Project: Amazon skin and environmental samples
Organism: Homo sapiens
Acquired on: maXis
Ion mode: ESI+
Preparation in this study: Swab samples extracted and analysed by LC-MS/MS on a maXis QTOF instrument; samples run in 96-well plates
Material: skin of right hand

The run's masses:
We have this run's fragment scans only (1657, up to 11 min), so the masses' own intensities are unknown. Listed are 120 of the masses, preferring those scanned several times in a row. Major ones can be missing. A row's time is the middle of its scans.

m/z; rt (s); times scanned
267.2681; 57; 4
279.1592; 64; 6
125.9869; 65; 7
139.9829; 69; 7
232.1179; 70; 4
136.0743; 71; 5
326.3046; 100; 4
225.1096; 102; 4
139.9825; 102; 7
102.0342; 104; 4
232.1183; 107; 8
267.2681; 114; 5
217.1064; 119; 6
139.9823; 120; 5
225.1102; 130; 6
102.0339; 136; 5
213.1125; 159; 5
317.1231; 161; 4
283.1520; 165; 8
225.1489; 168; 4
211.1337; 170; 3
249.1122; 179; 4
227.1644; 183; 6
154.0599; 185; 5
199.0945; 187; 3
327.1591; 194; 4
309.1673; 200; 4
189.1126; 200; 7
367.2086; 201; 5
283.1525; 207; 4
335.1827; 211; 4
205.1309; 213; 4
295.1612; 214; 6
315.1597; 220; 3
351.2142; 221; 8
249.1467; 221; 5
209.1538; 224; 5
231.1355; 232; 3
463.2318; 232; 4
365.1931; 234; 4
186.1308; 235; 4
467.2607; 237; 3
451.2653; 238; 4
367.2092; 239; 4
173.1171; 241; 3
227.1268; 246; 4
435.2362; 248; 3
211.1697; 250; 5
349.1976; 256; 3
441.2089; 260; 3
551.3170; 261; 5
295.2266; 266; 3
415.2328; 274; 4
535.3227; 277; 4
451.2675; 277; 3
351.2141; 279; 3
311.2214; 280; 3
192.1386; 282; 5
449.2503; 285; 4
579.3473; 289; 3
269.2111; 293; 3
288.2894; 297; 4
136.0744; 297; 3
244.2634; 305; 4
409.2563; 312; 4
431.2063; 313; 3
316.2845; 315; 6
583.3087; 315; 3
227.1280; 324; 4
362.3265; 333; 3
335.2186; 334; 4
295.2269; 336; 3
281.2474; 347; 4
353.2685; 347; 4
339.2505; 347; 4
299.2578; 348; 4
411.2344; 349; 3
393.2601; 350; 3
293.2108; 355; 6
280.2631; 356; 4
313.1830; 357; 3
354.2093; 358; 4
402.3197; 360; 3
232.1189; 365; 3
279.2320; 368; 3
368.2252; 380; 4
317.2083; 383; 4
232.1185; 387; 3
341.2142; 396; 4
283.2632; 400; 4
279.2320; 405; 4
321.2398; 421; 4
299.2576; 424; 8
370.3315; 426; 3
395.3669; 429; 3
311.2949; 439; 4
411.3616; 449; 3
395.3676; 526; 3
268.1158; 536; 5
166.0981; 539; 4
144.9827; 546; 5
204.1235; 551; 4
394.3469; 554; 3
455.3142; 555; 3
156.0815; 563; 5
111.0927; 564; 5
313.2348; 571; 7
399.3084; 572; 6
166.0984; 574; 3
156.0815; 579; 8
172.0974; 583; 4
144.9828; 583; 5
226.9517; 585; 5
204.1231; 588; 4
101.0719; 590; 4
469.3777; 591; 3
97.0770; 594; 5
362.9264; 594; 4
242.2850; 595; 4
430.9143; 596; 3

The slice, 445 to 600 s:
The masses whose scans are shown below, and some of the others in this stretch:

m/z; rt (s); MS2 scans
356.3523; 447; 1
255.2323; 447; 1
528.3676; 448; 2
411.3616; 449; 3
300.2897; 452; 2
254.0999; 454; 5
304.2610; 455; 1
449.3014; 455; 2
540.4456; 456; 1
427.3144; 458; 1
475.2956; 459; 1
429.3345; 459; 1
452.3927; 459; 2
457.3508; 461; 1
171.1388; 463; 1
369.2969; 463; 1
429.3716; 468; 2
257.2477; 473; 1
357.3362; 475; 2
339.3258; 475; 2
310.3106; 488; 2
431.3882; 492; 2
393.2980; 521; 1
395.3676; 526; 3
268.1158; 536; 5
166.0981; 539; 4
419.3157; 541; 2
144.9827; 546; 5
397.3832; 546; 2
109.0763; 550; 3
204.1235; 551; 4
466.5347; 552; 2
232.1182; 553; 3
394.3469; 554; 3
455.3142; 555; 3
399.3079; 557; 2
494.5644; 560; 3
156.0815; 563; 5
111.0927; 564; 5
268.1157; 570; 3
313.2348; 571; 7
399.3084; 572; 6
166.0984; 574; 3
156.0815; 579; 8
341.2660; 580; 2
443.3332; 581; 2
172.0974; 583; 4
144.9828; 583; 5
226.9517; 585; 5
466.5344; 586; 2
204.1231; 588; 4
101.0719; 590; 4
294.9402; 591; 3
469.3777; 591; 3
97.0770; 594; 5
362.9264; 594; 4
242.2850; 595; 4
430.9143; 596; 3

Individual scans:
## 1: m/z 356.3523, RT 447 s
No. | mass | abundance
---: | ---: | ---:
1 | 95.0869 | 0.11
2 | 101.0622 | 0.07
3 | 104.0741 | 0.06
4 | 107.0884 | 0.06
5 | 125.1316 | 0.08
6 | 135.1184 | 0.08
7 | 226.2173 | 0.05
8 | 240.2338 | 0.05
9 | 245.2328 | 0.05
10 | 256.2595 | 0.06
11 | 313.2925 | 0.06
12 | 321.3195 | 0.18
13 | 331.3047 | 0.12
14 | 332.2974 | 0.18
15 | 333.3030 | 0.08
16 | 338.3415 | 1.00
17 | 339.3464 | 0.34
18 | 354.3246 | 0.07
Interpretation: Ion C22H46NO2+, likely [M+H]+ of C22H45NO2; structure open.
Annotated peaks:
- 125.1316 C9H17+
- 226.2173 C14H28NO+ (C8H18O lost)
- 240.2338 C15H30NO+ (C7H16O lost)
- 338.3415 C22H44NO+ (H2O lost)

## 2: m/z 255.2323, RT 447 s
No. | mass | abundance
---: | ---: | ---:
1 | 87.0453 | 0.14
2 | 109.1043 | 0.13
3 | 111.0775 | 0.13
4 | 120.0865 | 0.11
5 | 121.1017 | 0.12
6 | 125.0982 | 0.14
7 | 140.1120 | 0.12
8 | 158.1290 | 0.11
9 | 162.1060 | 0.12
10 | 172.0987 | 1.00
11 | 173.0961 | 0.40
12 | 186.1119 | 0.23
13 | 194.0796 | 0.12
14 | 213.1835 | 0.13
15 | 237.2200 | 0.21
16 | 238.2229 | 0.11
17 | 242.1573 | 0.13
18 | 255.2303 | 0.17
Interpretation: Ion C16H31O2+, likely [M+H]+ of C16H30O2; structure open. Much of the strong signal is not assigned to this ion.

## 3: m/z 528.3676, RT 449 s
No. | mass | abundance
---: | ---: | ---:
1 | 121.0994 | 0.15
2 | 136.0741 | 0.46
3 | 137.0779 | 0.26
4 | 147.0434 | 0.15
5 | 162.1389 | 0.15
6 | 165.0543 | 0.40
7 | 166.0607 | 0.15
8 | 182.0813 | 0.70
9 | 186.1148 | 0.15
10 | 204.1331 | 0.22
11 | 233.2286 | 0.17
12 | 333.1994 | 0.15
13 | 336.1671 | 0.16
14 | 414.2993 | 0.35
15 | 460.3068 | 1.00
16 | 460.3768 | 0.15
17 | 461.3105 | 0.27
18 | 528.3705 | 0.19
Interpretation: Tentative composition C32H50NO5+. This scan alone may not settle the call.
Annotated peaks:
- 147.0434 C9H7O2+
- 165.0543 C9H9O3+
- 182.0813 C9H12NO3+
- 414.2993 C26H40NO3+ (C6H10O2 lost)
- 460.3068 C27H42NO5+ (C5H8 lost)
- 528.3705 precursor

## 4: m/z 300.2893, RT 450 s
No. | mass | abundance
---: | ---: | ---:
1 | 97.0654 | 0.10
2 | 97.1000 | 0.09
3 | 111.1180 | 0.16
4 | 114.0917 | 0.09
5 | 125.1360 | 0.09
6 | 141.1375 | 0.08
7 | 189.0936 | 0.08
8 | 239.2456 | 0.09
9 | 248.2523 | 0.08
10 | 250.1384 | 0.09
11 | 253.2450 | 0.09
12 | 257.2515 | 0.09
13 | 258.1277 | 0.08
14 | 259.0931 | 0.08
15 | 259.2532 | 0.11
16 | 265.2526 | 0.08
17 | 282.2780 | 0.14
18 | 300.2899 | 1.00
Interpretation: Ion formula C18H38NO2+; adduct and structure open. This scan alone may not settle the call.

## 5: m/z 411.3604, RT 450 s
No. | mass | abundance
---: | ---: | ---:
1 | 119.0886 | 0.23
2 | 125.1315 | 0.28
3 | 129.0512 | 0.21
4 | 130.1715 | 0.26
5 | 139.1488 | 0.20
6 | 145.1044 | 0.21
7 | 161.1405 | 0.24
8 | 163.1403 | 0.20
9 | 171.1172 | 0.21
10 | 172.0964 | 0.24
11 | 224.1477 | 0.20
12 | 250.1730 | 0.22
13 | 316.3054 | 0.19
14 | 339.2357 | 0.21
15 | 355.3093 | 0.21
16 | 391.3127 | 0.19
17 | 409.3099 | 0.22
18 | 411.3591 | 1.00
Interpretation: Tentative composition C29H47O+. This scan alone may not settle the call. Much of the strong signal is not assigned to this ion.

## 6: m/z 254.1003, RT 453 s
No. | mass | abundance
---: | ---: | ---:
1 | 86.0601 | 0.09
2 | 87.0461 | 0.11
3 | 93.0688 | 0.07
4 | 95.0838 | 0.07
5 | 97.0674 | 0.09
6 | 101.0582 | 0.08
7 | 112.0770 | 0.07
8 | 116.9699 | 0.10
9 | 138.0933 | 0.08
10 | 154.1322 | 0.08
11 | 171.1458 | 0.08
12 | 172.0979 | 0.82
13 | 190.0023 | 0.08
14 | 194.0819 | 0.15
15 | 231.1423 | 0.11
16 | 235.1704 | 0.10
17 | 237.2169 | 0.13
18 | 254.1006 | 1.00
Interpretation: [M+Na]+ of C10H17NO5; best candidate, uncertain: 2-[acetyl(2-acetyloxyethyl)amino]ethyl acetate, CC(=O)OCCN(CCOC(C)=O)C(C)=O. This scan alone may not settle the call.
Annotated peaks:
- 86.0601 C4H8NO+ (C6H9NaO4 lost)
- 93.0688 C7H9+ (C3H8NNaO5 lost)
- 172.0979 C8H14NO3+ (C2H3NaO2 lost)
- 194.0819 C10H12NO3+
- 254.1006 precursor
Structure candidates for C10H17NO5 [M+Na]+, most likely first:
- 2-[acetyl(2-acetyloxyethyl)amino]ethyl acetate, CC(=O)OCCN(CCOC(C)=O)C(C)=O (0.59)
- not listed (0.41)

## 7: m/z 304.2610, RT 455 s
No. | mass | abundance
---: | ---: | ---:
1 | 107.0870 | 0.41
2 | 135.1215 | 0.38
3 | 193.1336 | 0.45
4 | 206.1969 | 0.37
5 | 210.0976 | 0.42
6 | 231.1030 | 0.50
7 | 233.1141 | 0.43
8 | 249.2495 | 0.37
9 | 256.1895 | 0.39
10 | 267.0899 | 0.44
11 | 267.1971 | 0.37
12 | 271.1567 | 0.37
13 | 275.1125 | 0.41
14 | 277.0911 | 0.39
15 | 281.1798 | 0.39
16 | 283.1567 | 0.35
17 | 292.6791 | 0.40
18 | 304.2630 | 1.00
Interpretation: Ion formula C18H35NNaO+; adduct and structure open. This ion alone may not settle the call. Much of the strong signal is not assigned to this ion.

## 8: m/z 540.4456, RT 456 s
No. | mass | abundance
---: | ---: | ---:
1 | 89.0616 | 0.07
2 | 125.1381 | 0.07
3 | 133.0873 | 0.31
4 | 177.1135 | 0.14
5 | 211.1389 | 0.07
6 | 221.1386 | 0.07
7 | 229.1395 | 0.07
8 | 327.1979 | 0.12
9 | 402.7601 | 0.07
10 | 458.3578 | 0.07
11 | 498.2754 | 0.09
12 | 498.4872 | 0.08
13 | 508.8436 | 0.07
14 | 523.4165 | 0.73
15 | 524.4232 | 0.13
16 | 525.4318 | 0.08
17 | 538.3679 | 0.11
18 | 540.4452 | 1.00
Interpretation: Tentative composition C28H62NO8+. This scan alone may not settle the call.

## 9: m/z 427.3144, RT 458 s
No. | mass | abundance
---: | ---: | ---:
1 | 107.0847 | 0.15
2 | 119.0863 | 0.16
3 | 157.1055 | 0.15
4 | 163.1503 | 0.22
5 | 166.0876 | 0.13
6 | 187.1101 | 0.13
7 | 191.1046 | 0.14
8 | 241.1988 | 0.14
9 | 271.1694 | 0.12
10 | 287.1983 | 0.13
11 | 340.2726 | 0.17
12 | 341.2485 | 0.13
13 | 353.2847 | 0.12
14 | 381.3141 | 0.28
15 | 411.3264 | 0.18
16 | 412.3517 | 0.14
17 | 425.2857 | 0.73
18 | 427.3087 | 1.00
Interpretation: Fragments with one fitting formula: 119.0863 C9H11+. No formula scored well. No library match.

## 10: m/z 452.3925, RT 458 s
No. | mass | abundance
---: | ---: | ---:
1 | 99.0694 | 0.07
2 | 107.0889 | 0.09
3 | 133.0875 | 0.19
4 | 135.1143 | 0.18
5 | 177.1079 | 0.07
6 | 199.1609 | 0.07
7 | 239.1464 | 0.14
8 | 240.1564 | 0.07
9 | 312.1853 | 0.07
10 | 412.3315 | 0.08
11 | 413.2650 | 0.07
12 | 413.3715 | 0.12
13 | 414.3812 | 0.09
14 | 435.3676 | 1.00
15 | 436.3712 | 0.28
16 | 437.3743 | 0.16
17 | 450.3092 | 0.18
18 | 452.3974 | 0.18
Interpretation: Tentative composition C24H54NO6+. This scan alone may not settle the call.

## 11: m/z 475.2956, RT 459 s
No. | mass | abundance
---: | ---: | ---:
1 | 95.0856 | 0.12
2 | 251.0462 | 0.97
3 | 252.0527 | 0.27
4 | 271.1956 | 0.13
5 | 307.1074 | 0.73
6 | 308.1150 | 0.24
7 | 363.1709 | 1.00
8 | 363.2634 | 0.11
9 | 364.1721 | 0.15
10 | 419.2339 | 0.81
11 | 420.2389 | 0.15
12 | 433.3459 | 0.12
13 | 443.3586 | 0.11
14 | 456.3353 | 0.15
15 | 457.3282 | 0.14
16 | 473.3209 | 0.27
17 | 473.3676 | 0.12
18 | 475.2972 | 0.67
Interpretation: [M+H]+ of C28H43O4P; best candidate, uncertain: bis(2,4-ditert-butylphenyl) hydrogen phosphate, CC(C)(C)c1ccc(OP(=O)(O)Oc2ccc(C(C)(C)C)cc2C(C)(C)C)c(C(C)(C)C)c1. This scan alone may not settle the call.
Annotated peaks:
- 95.0856 C7H11+
- 251.0462 C12H12O4P+
- 307.1074 C16H20O4P+ (C12H24 lost)
- 363.1709 C20H28O4P+ (C8H16 lost)
- 419.2339 C24H36O4P+ (C4H8 lost)
- 475.2972 precursor
Structure candidates for C28H43O4P [M+H]+, most likely first:
- bis(2,4-ditert-butylphenyl) hydrogen phosphate, CC(C)(C)c1ccc(OP(=O)(O)Oc2ccc(C(C)(C)C)cc2C(C)(C)C)c(C(C)(C)C)c1 (0.53)
- bis(3,5-ditert-butylphenyl) hydrogen phosphate, CC(C)(C)c1cc(OP(=O)(O)Oc2cc(C(C)(C)C)cc(C(C)(C)C)c2)cc(C(C)(C)C)c1 (0.03)
- not listed (0.44)

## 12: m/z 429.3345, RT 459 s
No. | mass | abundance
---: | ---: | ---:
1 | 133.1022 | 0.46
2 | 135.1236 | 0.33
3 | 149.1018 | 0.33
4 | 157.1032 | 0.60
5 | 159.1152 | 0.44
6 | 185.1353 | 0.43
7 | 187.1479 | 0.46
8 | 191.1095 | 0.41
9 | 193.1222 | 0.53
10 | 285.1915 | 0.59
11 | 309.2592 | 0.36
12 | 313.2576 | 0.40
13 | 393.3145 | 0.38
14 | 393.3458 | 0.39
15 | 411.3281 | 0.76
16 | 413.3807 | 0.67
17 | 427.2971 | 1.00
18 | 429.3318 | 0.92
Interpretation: Precursor loses 2 H2O to 393.3145. Fragments with one fitting formula: 133.1022 C10H13+. No formula scored well. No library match.

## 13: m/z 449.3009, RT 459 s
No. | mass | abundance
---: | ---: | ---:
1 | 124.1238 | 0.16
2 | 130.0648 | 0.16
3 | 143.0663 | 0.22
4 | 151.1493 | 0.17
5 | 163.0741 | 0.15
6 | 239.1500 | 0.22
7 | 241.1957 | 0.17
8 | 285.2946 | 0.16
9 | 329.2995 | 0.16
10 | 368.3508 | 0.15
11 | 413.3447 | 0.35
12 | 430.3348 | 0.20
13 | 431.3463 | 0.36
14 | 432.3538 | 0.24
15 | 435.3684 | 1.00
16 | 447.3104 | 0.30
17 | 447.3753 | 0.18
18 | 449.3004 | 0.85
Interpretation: Fragments with one fitting formula: 130.0648 C9H8N+. No formula scored well. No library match.

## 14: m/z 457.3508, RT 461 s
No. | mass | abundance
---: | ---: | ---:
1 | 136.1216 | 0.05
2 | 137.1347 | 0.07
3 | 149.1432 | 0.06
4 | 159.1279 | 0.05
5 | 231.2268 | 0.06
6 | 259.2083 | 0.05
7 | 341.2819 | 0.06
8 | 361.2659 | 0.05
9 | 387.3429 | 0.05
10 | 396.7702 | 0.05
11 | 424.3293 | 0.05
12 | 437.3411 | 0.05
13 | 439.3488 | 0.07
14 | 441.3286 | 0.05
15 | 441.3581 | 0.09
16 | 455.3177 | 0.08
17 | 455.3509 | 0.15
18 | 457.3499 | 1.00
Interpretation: Tentative composition C24H50NaO6+. This ion alone may not settle the call.

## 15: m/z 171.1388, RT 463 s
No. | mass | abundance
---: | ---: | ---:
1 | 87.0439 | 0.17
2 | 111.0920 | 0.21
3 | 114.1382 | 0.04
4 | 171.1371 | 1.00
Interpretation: Ion formula C10H19O2+; adduct and structure open. This scan alone may not settle the call.

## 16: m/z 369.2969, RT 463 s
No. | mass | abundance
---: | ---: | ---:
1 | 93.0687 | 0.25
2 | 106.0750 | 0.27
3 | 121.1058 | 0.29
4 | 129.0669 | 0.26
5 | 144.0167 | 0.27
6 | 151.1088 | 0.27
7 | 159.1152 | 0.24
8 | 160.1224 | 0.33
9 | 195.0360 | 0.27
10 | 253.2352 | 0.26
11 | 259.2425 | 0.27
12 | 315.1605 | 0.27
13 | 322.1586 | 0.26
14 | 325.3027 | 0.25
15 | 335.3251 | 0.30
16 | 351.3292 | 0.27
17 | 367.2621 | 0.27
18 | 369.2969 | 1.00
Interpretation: Tentative composition C20H42NaO4+. This ion alone may not settle the call.

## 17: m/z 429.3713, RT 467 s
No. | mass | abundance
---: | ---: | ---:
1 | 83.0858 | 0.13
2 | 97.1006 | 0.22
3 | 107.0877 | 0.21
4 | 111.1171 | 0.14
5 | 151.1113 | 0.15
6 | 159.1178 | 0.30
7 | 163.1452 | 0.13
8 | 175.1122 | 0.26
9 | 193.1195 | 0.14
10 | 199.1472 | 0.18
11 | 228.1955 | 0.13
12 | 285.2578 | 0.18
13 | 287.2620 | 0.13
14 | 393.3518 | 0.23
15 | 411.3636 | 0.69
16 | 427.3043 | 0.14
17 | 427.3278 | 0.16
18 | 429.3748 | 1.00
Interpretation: Tentative composition C29H49O2+.

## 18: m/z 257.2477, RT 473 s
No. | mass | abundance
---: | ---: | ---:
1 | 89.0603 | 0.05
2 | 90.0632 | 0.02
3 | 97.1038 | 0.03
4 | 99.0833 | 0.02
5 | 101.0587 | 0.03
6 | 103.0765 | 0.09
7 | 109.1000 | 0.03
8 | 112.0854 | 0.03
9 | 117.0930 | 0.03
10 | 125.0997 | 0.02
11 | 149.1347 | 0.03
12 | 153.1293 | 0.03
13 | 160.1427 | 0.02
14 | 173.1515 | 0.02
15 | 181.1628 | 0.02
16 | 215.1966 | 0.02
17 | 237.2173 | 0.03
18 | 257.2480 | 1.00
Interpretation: Ion formula C16H33O2+; adduct and structure open.

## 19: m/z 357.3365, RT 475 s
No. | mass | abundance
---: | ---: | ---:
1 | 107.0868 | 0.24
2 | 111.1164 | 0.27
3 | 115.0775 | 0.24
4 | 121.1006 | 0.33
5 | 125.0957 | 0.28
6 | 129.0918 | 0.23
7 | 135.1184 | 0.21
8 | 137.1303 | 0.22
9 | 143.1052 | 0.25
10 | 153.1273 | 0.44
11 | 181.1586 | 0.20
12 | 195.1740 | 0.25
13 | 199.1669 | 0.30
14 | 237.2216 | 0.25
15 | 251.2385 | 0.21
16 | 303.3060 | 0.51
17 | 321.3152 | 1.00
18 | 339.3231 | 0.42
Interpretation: Ion C22H45O3+, likely [M+H]+ of C22H44O3; structure open. Likely class: Fatty Acyls.
Annotated peaks:
- 111.1164 C8H15+
- 121.1006 C9H13+
- 125.0957 C8H13O+
- 129.0918 C7H13O2+
- 153.1273 C10H17O+
- 181.1586 C12H21O+
- 195.1740 C13H23O+
- 303.3060 C22H39+ (3 H2O lost)
- 321.3152 C22H41O+ (2 H2O lost)

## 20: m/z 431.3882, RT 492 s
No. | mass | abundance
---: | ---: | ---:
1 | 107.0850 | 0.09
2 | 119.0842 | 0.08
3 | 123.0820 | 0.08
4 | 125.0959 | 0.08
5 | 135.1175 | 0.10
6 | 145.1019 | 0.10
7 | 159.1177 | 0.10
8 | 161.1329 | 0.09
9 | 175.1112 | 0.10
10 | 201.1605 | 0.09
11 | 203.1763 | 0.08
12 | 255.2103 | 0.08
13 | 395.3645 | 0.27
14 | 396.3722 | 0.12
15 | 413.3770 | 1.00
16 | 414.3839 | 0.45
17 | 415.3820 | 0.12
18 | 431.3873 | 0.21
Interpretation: Ion C29H51O2+, likely [M+H]+ of C29H50O2; structure open. Likely class: Steroids and steroid derivatives.
Annotated peaks:
- 107.0850 C8H11+
- 125.0959 C8H13O+
- 135.1175 C10H15+
- 145.1019 C11H13+
- 159.1177 C12H15+
- 161.1329 C12H17+
- 175.1112 C12H15O+
- 413.3770 C29H49O+ (H2O lost)
- 414.3839 C29H50O+•
- 431.3873 precursor
Structure candidates for C29H50O2 [M+H]+, most likely first:
- Ikshusterol, CCC(CCC(C)C1CCC2C3C(O)C=C4CC(O)CCC4(C)C3CCC12C)C(C)C (0.15)
- Stigmast-4-ene-3,6-diol, CCC(CCC(C)C1CCC2C3CC(O)C4=CC(O)CCC4(C)C3CCC12C)C(C)C (0.14)
- CCC(CCC(C)C1CCC2C3C=CC4(O)CC(O)CCC4(C)C3CCC12C)C(C)C (0.05)
- CCC(CCC(C)C1CCC2C1(C)CCC1C3(C)CCC(O)CC3=CCC12O)C(C)C (0.04)
- CCC(CCC(C)C1CCC2C3CCC4CC(O)CCC4(C)C34OC4CC12C)C(C)C (0.03)
- not listed (0.59)

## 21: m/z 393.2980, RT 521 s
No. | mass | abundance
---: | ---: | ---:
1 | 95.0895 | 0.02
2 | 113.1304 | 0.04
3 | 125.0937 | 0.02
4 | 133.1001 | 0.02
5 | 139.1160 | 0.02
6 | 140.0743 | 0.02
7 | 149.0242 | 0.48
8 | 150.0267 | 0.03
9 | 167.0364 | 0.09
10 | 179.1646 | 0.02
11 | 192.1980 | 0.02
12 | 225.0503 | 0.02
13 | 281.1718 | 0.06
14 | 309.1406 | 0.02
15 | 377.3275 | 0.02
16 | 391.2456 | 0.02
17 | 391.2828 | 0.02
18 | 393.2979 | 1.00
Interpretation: Ion formula C22H42NaO4+; adduct and structure open. This ion alone may not settle the call.

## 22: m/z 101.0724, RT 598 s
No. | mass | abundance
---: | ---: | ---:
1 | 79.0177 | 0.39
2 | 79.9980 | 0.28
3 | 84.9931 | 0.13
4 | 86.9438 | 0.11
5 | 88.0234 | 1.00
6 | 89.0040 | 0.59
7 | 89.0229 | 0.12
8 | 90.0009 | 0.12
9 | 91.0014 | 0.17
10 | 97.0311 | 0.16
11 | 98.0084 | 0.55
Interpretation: No formula scored well. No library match.

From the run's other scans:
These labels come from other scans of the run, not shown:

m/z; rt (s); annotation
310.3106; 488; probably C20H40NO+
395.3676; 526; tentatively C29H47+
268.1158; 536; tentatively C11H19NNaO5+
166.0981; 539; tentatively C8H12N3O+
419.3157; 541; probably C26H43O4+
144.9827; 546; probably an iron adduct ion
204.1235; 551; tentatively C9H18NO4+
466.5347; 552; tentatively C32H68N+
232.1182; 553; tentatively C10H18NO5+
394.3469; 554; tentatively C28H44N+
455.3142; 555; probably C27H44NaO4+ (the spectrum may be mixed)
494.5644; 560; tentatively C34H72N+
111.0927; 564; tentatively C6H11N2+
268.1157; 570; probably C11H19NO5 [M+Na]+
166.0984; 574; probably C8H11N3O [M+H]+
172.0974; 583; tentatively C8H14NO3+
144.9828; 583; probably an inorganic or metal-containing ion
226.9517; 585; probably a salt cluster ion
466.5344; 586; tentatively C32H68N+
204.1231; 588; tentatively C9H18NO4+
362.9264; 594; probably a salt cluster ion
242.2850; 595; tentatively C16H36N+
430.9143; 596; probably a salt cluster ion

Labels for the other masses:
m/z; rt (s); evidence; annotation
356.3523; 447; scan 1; probably C22H45NO2 [M+H]+
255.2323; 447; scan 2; probably C16H30O2 [M+H]+ (the spectrum may be mixed)
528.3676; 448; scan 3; tentatively C32H50NO5+
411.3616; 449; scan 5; tentatively C29H47O+ (the spectrum may be mixed)
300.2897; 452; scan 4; probably C18H38NO2+
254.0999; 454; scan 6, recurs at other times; tentatively 2-[acetyl(2-acetyloxyethyl)amino]ethyl acetate, C10H17NO5 [M+Na]+, usually a lab contaminant (perhaps background, or a peak's tail)
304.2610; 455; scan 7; probably C18H35NNaO+ (the spectrum may be mixed)
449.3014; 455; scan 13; unknown
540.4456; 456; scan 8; tentatively C28H62NO8+
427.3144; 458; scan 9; unknown
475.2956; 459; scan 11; tentatively bis(2,4-ditert-butylphenyl) hydrogen phosphate, C28H43O4P [M+H]+, usually a lab contaminant
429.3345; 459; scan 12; unknown
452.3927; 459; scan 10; tentatively C24H54NO6+
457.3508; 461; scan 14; tentatively C24H50NaO6+
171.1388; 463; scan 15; probably C10H19O2+
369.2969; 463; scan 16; tentatively C20H42NaO4+
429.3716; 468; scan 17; tentatively C29H49O2+
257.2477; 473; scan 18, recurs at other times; probably C16H33O2+ (perhaps background, or a peak's tail)
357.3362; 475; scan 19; probably C22H44O3 [M+H]+
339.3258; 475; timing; probably [M+H-H2O]+ of the molecule that gives 357.3362 (C22H44O3)
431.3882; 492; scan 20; probably C29H50O2 [M+H]+
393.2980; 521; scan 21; probably C22H42NaO4+
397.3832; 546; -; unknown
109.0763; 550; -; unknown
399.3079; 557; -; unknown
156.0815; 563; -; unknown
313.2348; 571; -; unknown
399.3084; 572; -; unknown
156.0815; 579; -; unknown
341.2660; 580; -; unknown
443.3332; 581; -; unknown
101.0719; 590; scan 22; unknown
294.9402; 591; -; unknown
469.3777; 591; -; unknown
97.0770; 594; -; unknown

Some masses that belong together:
- At 475 s, 2 masses probably come from one molecule, C22H44O3: 357.3362 [M+H]+ and 339.3258 [M+H-H2O]+.